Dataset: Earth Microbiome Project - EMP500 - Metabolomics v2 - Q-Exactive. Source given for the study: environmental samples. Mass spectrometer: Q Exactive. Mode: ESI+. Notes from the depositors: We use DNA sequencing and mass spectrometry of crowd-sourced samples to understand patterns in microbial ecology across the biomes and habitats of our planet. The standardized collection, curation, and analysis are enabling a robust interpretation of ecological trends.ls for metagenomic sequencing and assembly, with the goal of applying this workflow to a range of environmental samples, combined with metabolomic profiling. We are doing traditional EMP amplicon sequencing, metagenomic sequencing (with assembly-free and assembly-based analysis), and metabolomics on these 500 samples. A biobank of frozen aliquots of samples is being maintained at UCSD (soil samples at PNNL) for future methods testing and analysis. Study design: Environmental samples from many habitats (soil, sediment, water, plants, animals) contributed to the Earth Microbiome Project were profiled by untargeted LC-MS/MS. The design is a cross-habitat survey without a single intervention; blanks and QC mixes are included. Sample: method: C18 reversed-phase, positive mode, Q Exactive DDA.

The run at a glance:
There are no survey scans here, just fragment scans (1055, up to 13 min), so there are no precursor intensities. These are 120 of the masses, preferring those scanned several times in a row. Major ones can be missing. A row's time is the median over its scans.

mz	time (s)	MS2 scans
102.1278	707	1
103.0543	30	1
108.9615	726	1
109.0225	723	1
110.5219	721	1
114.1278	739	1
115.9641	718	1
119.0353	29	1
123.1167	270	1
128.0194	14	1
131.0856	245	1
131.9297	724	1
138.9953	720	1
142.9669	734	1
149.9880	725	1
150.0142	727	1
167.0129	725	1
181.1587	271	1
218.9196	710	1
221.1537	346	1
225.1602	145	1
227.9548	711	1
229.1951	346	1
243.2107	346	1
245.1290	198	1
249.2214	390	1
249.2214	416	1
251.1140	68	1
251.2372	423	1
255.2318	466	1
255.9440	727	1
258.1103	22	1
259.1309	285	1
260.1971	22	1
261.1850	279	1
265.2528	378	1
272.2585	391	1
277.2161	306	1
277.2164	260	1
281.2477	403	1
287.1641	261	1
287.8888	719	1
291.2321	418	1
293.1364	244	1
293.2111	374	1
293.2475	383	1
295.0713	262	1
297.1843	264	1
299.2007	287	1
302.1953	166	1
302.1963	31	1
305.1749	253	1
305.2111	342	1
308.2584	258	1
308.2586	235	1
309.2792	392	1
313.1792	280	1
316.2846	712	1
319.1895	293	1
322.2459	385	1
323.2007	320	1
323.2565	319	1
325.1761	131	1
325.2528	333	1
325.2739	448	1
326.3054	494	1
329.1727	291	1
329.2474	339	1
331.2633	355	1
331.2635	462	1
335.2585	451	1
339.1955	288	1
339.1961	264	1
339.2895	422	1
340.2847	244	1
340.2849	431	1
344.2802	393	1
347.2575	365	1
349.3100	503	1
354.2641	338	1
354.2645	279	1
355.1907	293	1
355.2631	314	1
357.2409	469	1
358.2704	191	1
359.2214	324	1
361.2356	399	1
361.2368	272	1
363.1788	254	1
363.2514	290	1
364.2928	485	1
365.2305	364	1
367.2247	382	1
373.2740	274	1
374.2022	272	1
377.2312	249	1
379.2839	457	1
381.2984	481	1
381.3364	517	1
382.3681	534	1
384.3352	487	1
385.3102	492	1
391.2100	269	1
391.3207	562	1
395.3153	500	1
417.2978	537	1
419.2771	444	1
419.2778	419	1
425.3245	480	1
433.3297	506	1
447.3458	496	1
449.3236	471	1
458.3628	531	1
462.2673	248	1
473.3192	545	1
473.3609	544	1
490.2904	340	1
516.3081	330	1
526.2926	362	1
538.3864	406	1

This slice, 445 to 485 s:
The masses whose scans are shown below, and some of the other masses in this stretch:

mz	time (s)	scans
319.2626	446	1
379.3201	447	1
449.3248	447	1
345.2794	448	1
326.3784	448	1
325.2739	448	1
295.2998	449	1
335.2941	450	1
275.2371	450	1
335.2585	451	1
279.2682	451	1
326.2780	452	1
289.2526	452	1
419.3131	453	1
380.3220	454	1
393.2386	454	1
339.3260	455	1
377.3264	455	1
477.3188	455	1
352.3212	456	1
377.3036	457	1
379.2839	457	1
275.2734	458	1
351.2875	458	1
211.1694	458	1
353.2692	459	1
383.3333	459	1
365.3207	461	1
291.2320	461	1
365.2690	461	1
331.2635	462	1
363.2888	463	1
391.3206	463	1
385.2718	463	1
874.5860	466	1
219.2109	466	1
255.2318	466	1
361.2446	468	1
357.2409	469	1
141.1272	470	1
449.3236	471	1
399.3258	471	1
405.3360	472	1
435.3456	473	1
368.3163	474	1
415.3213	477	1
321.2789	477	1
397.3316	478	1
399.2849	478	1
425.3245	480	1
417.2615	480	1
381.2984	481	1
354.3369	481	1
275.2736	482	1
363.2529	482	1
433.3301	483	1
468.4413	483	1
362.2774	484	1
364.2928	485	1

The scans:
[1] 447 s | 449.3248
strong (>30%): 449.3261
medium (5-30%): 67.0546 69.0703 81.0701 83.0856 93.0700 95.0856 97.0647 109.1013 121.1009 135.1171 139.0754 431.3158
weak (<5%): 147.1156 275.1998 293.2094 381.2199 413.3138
Tentative composition C27H45O5+. Another ion of the same compound would help confirm this.
Peaks:
  m/z 67.0546 C5H7+
  m/z 69.0703 C5H9+
  m/z 81.0701 C6H9+
  m/z 83.0856 C6H11+
  m/z 93.0700 C7H9+
  m/z 95.0856 C7H11+
  m/z 97.0647 C6H9O+
  m/z 109.1013 C8H13+
  m/z 139.0754 C8H11O2+
  m/z 275.1998 C18H27O2+
  m/z 431.3158 C27H43O4+ (loss of H2O)
  m/z 449.3261 C27H45O5+ precursor

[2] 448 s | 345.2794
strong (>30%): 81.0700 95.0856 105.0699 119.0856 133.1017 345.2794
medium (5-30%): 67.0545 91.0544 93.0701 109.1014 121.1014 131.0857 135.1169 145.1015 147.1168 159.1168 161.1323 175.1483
Tentatively the lipid FA 22:4;O methyl ester (C23H38O3, [M+H-H2O]+).
Peaks:
  m/z 67.0545 C5H7+
  m/z 81.0700 C6H9+
  m/z 91.0544 C7H7+
  m/z 93.0701 C7H9+
  m/z 95.0856 C7H11+
  m/z 105.0699 C8H9+
  m/z 109.1014 C8H13+
  m/z 119.0856 C9H11+
  m/z 159.1168 C12H15+
  m/z 161.1323 C12H17+
  m/z 175.1483 C13H19+
  m/z 345.2794 C23H37O2+ precursor

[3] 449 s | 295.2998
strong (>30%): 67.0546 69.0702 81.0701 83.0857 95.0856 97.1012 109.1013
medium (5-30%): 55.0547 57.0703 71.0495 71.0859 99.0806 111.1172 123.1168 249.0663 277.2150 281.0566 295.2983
Composition C20H39O+; not identified further.
Peaks:
  m/z 55.0547 C4H7+
  m/z 57.0703 C4H9+
  m/z 67.0546 C5H7+
  m/z 69.0702 C5H9+
  m/z 71.0495 C4H7O+
  m/z 71.0859 C5H11+
  m/z 81.0701 C6H9+
  m/z 83.0857 C6H11+
  m/z 95.0856 C7H11+
  m/z 97.1012 C7H13+
  m/z 99.0806 C6H11O+
  m/z 109.1013 C8H13+
  m/z 111.1172 C8H15+
  m/z 123.1168 C9H15+
  m/z 295.2983 C20H39O+ precursor

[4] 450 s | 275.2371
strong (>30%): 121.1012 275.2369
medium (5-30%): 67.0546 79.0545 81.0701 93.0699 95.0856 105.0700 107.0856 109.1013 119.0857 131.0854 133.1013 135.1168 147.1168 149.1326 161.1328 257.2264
Composition C19H31O+; not identified further.
Peaks:
  m/z 67.0546 C5H7+
  m/z 79.0545 C6H7+
  m/z 81.0701 C6H9+
  m/z 93.0699 C7H9+
  m/z 95.0856 C7H11+
  m/z 105.0700 C8H9+
  m/z 107.0856 C8H11+
  m/z 109.1013 C8H13+
  m/z 119.0857 C9H11+
  m/z 149.1326 C11H17+
  m/z 161.1328 C12H17+
  m/z 257.2264 C19H29+ (loss of H2O)
  m/z 275.2369 C19H31O+ precursor

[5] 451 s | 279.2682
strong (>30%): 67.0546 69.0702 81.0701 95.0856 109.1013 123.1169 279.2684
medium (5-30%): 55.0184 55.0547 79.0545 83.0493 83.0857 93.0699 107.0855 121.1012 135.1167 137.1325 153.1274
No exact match. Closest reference: FA 20:2;O ([M+H-H2O]+ 307.2632), shifted by -27.9949 (-CO). (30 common, 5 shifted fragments) That gives C19H35O+. The scaffold is a hypothesis.
Peaks:
  m/z 55.0547 C4H7+
  m/z 67.0546 C5H7+
  m/z 69.0702 C5H9+
  m/z 79.0545 C6H7+
  m/z 81.0701 C6H9+
  m/z 83.0857 C6H11+
  m/z 93.0699 C7H9+
  m/z 95.0856 C7H11+
  m/z 107.0855 C8H11+
  m/z 109.1013 C8H13+
  m/z 123.1169 C9H15+
  m/z 137.1325 C10H17+
  m/z 153.1274 C10H17O+
  m/z 279.2684 C19H35O+ precursor

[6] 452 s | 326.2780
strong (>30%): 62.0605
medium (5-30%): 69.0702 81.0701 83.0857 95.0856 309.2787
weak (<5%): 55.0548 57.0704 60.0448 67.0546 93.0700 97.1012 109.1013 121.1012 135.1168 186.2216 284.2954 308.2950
Tentative composition C20H37O3+. What was isolated is the M+1 isotope of that ion.

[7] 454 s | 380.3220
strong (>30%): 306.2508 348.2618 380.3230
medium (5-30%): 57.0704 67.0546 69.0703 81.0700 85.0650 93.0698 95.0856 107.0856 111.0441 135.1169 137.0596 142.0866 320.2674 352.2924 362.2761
Fragments with one fitting formula: 142.0866 C7H12NO2+, 111.0441 C6H7O2+, 107.0856 C8H11+, 95.0856 C7H11+, 93.0698 C7H9+, 85.0650 C5H9O+, 81.0700 C6H9+, 69.0703 C5H9+, 67.0546 C5H7+, 57.0704 C4H9+.

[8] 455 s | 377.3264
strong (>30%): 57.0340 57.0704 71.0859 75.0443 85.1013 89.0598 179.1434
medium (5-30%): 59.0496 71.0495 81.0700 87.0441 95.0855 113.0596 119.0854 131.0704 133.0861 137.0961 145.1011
C21H45O5+; most likely C21H44O5 as [M+H]+. No structure assigned. Likely class: Glycerolipids.
Ranked candidates for C21H44O5 [M+H]+:
  3-(2-methoxy-3-tetradecoxypropoxy)propane-1,2-diol, CCCCCCCCCCCCCCOCC(COCC(O)CO)OC 8%
  CCCCCCCCCCCCCCCOCC(O)COCC(O)CO (in silico) 7%
  3-(1-methoxy-3-tetradecoxypropan-2-yl)oxypropane-1,2-diol, CCCCCCCCCCCCCCOCC(COC)OCC(O)CO 4%
  CC(C)CCCC(C)CCCC(C)CCOCC(O)COCC(O)CO (in silico) 3%
  something else 78%
Peaks:
  m/z 57.0340 C3H5O+
  m/z 57.0704 C4H9+
  m/z 59.0496 C3H7O+
  m/z 71.0495 C4H7O+
  m/z 71.0859 C5H11+
  m/z 75.0443 C3H7O2+
  m/z 81.0700 C6H9+
  m/z 85.1013 C6H13+
  m/z 87.0441 C4H7O2+
  m/z 95.0855 C7H11+
  m/z 113.0596 C6H9O2+
  m/z 119.0854 C9H11+
  m/z 131.0704 C6H11O3+
  m/z 137.0961 C9H13O+
  m/z 179.1434 C12H19O+

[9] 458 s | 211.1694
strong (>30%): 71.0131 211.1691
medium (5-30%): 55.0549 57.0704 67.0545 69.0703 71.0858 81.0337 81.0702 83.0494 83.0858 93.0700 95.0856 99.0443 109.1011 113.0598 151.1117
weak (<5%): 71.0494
C13H23O2+; most likely C13H22O2 as [M+H]+. No structure assigned.
Peaks:
  m/z 55.0549 C4H7+
  m/z 57.0704 C4H9+
  m/z 67.0545 C5H7+
  m/z 69.0703 C5H9+
  m/z 71.0131 C3H3O2+
  m/z 71.0494 C4H7O+
  m/z 71.0858 C5H11+
  m/z 81.0337 C5H5O+
  m/z 81.0702 C6H9+
  m/z 83.0494 C5H7O+
  m/z 83.0858 C6H11+
  m/z 93.0700 C7H9+
  m/z 95.0856 C7H11+
  m/z 99.0443 C5H7O2+
  m/z 109.1011 C8H13+
  m/z 113.0598 C6H9O2+ (loss of C7H14)
  m/z 151.1117 C10H15O+ (loss of C3H8O)
  m/z 211.1691 C13H23O2+ precursor

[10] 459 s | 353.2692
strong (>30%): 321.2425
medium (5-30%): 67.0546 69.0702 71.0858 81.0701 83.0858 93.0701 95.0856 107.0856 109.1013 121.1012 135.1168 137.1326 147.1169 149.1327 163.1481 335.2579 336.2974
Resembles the [M+H-H2O]+ spectrum of FA 18:1;O methyl ester (m/z 295.2632); the precursor differs by +C2H2O2. (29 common, 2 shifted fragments) That gives C21H37O4+. The link is tentative.
Peaks:
  m/z 67.0546 C5H7+
  m/z 69.0702 C5H9+
  m/z 71.0858 C5H11+
  m/z 81.0701 C6H9+
  m/z 83.0858 C6H11+
  m/z 93.0701 C7H9+
  m/z 95.0856 C7H11+
  m/z 107.0856 C8H11+
  m/z 109.1013 C8H13+
  m/z 137.1326 C10H17+
  m/z 149.1327 C11H17+
  m/z 163.1481 C12H19+
  m/z 321.2425 C20H33O3+ (loss of CH4O)

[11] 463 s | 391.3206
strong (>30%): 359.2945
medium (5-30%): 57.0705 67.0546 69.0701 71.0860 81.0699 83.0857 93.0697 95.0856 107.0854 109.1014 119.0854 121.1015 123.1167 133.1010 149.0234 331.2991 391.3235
Composition C25H43O3+; not identified further.
Peaks:
  m/z 57.0705 C4H9+
  m/z 67.0546 C5H7+
  m/z 69.0701 C5H9+
  m/z 71.0860 C5H11+
  m/z 81.0699 C6H9+
  m/z 83.0857 C6H11+
  m/z 93.0697 C7H9+
  m/z 95.0856 C7H11+
  m/z 107.0854 C8H11+
  m/z 109.1014 C8H13+
  m/z 119.0854 C9H11+
  m/z 123.1167 C9H15+
  m/z 331.2991 C23H39O+ (loss of C2H4O2)
  m/z 359.2945 C24H39O2+ (loss of CH4O)
  m/z 391.3235 C25H43O3+ precursor

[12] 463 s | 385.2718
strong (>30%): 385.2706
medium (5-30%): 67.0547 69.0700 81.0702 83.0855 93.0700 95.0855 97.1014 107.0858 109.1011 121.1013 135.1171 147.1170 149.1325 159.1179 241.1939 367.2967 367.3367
Composition C23H38NaO3+; not identified further. Another ion of the same compound would help confirm this.
Peaks:
  m/z 67.0547 C5H7+
  m/z 69.0700 C5H9+
  m/z 81.0702 C6H9+
  m/z 83.0855 C6H11+
  m/z 93.0700 C7H9+
  m/z 95.0855 C7H11+
  m/z 97.1014 C7H13+
  m/z 107.0858 C8H11+
  m/z 109.1011 C8H13+
  m/z 149.1325 C11H17+
  m/z 385.2706 C23H38NaO3+ precursor

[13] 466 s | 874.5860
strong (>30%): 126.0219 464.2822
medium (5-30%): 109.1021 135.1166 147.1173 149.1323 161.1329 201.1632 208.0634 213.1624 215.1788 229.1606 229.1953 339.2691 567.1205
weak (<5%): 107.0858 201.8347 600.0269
C50H84NO9S+; most likely C50H83NO9S as [M+H]+. No structure assigned. Likely class: Steroids and steroid derivatives.
Ranked candidates for C50H83NO9S [M+H]+:
  CC(CCC(=O)OC1CCC2(C)C(CCC3C2CC(O)C2(C)C(C(C)CCC(=O)NCCS(=O)(=O)O)CCC32)C1)C1CCC2C3C(O)CC4CC(O)CCC4(C)C3CCC12C 22%
  CC(CCC(=O)OC1CCC2(C)C(CCC3C2CC(O)C2(C)C(C(C)CCC(=O)NCCS(=O)(=O)O)CCC32)C1)C1CCC2C3CCC4CC(O)CCC4(C)C3CC(O)C12C (in silico) 12%
  CC(CCC(=O)OC1CCC2(C)C(C1)CC(O)C1C2CCC2(C)C(C(C)CCC(=O)NCCS(=O)(=O)O)CCC12)C1CCC2C3C(O)CC4CC(O)CCC4(C)C3CCC12C 9%
  CC(CCC(=O)OC1CC2CC(O)CCC2(C)C2CCC3(C)C(C(C)CCC(=O)NCCS(=O)(=O)O)CCC3C12)C1CCC2C3C(O)CC4CC(O)CCC4(C)C3CCC12C 4%
  something else 53%
Peaks:
  m/z 107.0858 C8H11+
  m/z 109.1021 C8H13+
  m/z 126.0219 C2H8NO3S+
  m/z 149.1323 C11H17+
  m/z 161.1329 C12H17+
  m/z 201.1632 C15H21+
  m/z 208.0634 C7H14NO4S+
  m/z 215.1788 C16H23+
  m/z 229.1953 C17H25+
  m/z 339.2691 C24H35O+
  m/z 464.2822 C26H42NO4S+

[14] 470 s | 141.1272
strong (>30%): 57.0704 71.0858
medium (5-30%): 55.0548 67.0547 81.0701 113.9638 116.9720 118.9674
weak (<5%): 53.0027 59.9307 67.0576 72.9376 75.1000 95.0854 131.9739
Composition C9H17O+; not identified further.
Peaks:
  m/z 55.0548 C4H7+ (loss of C5H10O)
  m/z 57.0704 C4H9+ (loss of C5H8O)
  m/z 67.0547 C5H7+ (loss of C4H10O)
  m/z 71.0858 C5H11+ (loss of C4H6O)
  m/z 81.0701 C6H9+ (loss of C3H8O)
  m/z 95.0854 C7H11+ (loss of C2H6O)

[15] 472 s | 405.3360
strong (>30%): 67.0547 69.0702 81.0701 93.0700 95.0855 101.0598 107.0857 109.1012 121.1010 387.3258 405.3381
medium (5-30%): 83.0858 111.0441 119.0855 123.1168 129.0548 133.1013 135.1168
Level 3: related to FA 20:4;O, with +C6H12 (+84.0939 Da). (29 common, 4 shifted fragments) Likely C26H44O3, observed as [M+H]+. Probably C6H12 more (longer chain); the site is not known. Treat the relationship as a lead only.
Peaks:
  m/z 67.0547 C5H7+
  m/z 69.0702 C5H9+
  m/z 81.0701 C6H9+
  m/z 83.0858 C6H11+
  m/z 93.0700 C7H9+
  m/z 95.0855 C7H11+
  m/z 101.0598 C5H9O2+
  m/z 107.0857 C8H11+
  m/z 109.1012 C8H13+
  m/z 111.0441 C6H7O2+
  m/z 119.0855 C9H11+
  m/z 123.1168 C9H15+
  m/z 129.0548 C6H9O3+
  m/z 387.3258 C26H43O2+ (loss of H2O)
  m/z 405.3381 C26H45O3+ precursor

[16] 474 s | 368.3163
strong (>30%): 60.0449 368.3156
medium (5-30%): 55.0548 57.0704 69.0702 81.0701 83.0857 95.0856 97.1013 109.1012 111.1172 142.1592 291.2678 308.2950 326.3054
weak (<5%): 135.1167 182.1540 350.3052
Composition C22H42NO3+; not identified further.
Peaks:
  m/z 55.0548 C4H7+
  m/z 57.0704 C4H9+
  m/z 60.0449 C2H6NO+
  m/z 69.0702 C5H9+
  m/z 81.0701 C6H9+
  m/z 83.0857 C6H11+
  m/z 95.0856 C7H11+
  m/z 97.1013 C7H13+
  m/z 109.1012 C8H13+
  m/z 111.1172 C8H15+
  m/z 142.1592 C9H20N+
  m/z 182.1540 C11H20NO+
  m/z 291.2678 C20H35O+ (loss of C2H7NO2)
  m/z 308.2950 C20H38NO+ (loss of C2H4O2)
  m/z 326.3054 C20H40NO2+ (loss of C2H2O)
  m/z 350.3052 C22H40NO2+ (loss of H2O)
  m/z 368.3156 C22H42NO3+ precursor

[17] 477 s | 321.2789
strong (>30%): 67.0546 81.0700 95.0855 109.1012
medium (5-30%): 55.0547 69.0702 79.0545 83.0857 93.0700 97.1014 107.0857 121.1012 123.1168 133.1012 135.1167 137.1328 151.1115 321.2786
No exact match. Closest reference: FA 20:2;O ([M+H-H2O]+ 307.2632), shifted by +14.0157 (+CH2). (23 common, 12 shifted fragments) That gives C21H37O2+. Reads as one more CH2 (methylated form or homolog).
Peaks:
  m/z 55.0547 C4H7+
  m/z 67.0546 C5H7+
  m/z 69.0702 C5H9+
  m/z 79.0545 C6H7+
  m/z 81.0700 C6H9+
  m/z 83.0857 C6H11+
  m/z 93.0700 C7H9+
  m/z 95.0855 C7H11+
  m/z 97.1014 C7H13+
  m/z 107.0857 C8H11+
  m/z 109.1012 C8H13+
  m/z 123.1168 C9H15+
  m/z 137.1328 C10H17+
  m/z 151.1115 C10H15O+
  m/z 321.2786 C21H37O2+ precursor

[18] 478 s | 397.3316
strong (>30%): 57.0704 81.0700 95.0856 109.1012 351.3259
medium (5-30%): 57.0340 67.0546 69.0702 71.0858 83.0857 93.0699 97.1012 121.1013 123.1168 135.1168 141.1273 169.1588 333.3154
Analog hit: MG 18:1 | [M+H-H2O]+ | delta +58.0419 | +C3H6O. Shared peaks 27, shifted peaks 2. Ion formula C24H45O4+. The link is tentative.
Peaks:
  m/z 57.0340 C3H5O+
  m/z 57.0704 C4H9+
  m/z 67.0546 C5H7+
  m/z 69.0702 C5H9+
  m/z 71.0858 C5H11+
  m/z 81.0700 C6H9+
  m/z 83.0857 C6H11+
  m/z 93.0699 C7H9+
  m/z 95.0856 C7H11+
  m/z 97.1012 C7H13+
  m/z 109.1012 C8H13+
  m/z 123.1168 C9H15+
  m/z 141.1273 C9H17O+
  m/z 169.1588 C11H21O+

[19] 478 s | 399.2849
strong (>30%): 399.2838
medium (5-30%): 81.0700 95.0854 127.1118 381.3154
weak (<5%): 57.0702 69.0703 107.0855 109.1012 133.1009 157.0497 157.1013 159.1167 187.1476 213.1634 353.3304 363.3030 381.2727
Fragments with one fitting formula: 159.1167 C12H15+, 157.1013 C12H13+, 157.0497 C7H9O4+, 127.1118 C8H15O+, 109.1012 C8H13+, 107.0855 C8H11+, 95.0854 C7H11+, 81.0700 C6H9+, 69.0703 C5H9+, 57.0702 C4H9+.

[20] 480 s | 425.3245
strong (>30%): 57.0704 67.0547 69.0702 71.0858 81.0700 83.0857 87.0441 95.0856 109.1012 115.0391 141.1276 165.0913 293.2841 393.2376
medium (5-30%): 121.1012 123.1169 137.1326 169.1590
Fragments with one fitting formula: 169.1590 C11H21O+, 165.0913 C10H13O2+, 141.1276 C9H17O+, 137.1326 C10H17+, 123.1169 C9H15+, 115.0391 C5H7O3+, 109.1012 C8H13+, 95.0856 C7H11+, 87.0441 C4H7O2+, 83.0857 C6H11+, 81.0700 C6H9+, 71.0858 C5H11+, 69.0702 C5H9+, 67.0547 C5H7+, 57.0704 C4H9+.

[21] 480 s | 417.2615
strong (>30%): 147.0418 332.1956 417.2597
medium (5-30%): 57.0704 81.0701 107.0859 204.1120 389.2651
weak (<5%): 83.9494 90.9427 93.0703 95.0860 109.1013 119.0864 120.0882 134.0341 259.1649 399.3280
Tentative composition C23H38NaO5+. Another ion of the same compound would help confirm this.
Peaks:
  m/z 57.0704 C4H9+
  m/z 81.0701 C6H9+
  m/z 93.0703 C7H9+
  m/z 95.0860 C7H11+
  m/z 107.0859 C8H11+
  m/z 109.1013 C8H13+
  m/z 119.0864 C9H11+
  m/z 147.0418 C7H8NaO2+
  m/z 332.1956 C18H29NaO4+•
  m/z 417.2597 C23H38NaO5+ precursor

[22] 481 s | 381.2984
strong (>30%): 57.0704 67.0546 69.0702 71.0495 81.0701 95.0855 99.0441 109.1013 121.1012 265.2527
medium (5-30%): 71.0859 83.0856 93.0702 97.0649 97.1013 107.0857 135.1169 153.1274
Tentative composition C23H41O4+.
Peaks:
  m/z 57.0704 C4H9+
  m/z 67.0546 C5H7+
  m/z 69.0702 C5H9+
  m/z 71.0495 C4H7O+
  m/z 71.0859 C5H11+
  m/z 81.0701 C6H9+
  m/z 83.0856 C6H11+
  m/z 93.0702 C7H9+
  m/z 95.0855 C7H11+
  m/z 97.0649 C6H9O+
  m/z 97.1013 C7H13+
  m/z 99.0441 C5H7O2+
  m/z 107.0857 C8H11+
  m/z 109.1013 C8H13+
  m/z 153.1274 C10H17O+
  m/z 265.2527 C18H33O+

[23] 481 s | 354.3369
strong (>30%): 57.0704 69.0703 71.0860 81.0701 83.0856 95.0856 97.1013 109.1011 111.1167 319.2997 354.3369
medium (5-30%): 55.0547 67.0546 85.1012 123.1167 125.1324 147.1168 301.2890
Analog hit: FA 22:1 amide | [M+H]+ | delta +15.9949 | +O. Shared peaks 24, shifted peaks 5. Likely C22H43NO2, observed as [M+H]+. The link is tentative.
Peaks:
  m/z 55.0547 C4H7+
  m/z 57.0704 C4H9+
  m/z 67.0546 C5H7+
  m/z 69.0703 C5H9+
  m/z 71.0860 C5H11+
  m/z 81.0701 C6H9+
  m/z 83.0856 C6H11+
  m/z 85.1012 C6H13+
  m/z 95.0856 C7H11+
  m/z 97.1013 C7H13+
  m/z 109.1011 C8H13+
  m/z 111.1167 C8H15+
  m/z 123.1167 C9H15+
  m/z 125.1324 C9H17+
  m/z 319.2997 C22H39O+ (loss of H2O + NH3)
  m/z 354.3369 C22H44NO2+ precursor

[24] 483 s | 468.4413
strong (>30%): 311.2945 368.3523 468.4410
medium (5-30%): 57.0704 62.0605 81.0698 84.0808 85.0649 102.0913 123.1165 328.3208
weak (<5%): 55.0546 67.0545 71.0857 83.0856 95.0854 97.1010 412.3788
[M+H]+ of C29H57NO3; probably CCCCCCCCCCCCCCCCCC(=O)OCCN1C(C)(C)CC(O)CC1(C)C or a near isomer. Likely class: Fatty Acyls.
Peaks:
  m/z 57.0704 C4H9+
  m/z 62.0605 C2H8NO+
  m/z 81.0698 C6H9+
  m/z 84.0808 C5H10N+
  m/z 85.0649 C5H9O+
  m/z 95.0854 C7H11+
  m/z 102.0913 C5H12NO+
  m/z 123.1165 C9H15+
  m/z 311.2945 C20H39O2+
  m/z 328.3208 C20H42NO2+
  m/z 368.3523 C23H46NO2+
  m/z 468.4410 C29H58NO3+ precursor

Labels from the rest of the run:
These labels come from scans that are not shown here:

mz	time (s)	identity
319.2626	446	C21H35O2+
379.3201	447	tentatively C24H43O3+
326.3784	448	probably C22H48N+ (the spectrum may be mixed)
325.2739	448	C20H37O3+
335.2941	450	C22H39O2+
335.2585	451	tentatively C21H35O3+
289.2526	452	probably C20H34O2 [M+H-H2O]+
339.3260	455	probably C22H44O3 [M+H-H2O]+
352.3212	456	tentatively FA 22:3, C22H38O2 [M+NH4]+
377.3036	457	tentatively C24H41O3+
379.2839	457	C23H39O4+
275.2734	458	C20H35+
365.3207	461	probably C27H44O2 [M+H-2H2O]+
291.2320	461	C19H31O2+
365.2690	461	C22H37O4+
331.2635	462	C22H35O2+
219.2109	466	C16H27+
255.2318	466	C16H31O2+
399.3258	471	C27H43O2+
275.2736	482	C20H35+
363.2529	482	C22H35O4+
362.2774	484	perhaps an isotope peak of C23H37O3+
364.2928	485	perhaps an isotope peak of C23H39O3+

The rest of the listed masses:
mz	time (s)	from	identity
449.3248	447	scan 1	tentatively C27H45O5+
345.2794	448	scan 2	tentatively FA 22:4;O methyl ester, C23H38O3 [M+H-H2O]+
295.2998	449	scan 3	C20H39O+
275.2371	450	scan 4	C19H31O+
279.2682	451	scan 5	C19H35O+
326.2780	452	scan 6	perhaps an isotope peak of C20H37O3+
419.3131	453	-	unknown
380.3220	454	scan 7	unknown
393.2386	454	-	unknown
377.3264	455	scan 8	probably C21H44O5 [M+H]+
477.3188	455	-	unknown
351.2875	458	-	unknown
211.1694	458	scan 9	probably C13H22O2 [M+H]+
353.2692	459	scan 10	C21H37O4+
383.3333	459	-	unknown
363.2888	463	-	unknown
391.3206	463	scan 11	C25H43O3+
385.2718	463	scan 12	probably C23H38NaO3+
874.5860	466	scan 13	probably C50H83NO9S [M+H]+
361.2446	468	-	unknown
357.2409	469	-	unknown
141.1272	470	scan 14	C9H17O+
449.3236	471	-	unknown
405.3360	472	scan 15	probably C26H44O3 [M+H]+
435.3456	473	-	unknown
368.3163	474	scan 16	C22H42NO3+
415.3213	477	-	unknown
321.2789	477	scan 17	C21H37O2+
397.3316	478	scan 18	C24H45O4+
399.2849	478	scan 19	unknown
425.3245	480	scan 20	unknown
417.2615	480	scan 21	tentatively C23H38NaO5+
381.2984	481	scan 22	tentatively C23H41O4+
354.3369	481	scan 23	probably C22H43NO2 [M+H]+
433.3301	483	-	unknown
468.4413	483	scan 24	likely CCCCCCCCCCCCCCCCCC(=O)OCCN1C(C)(C)CC(O)CC1(C)C or an isomer, C29H57NO3 [M+H]+, usually a lab contaminant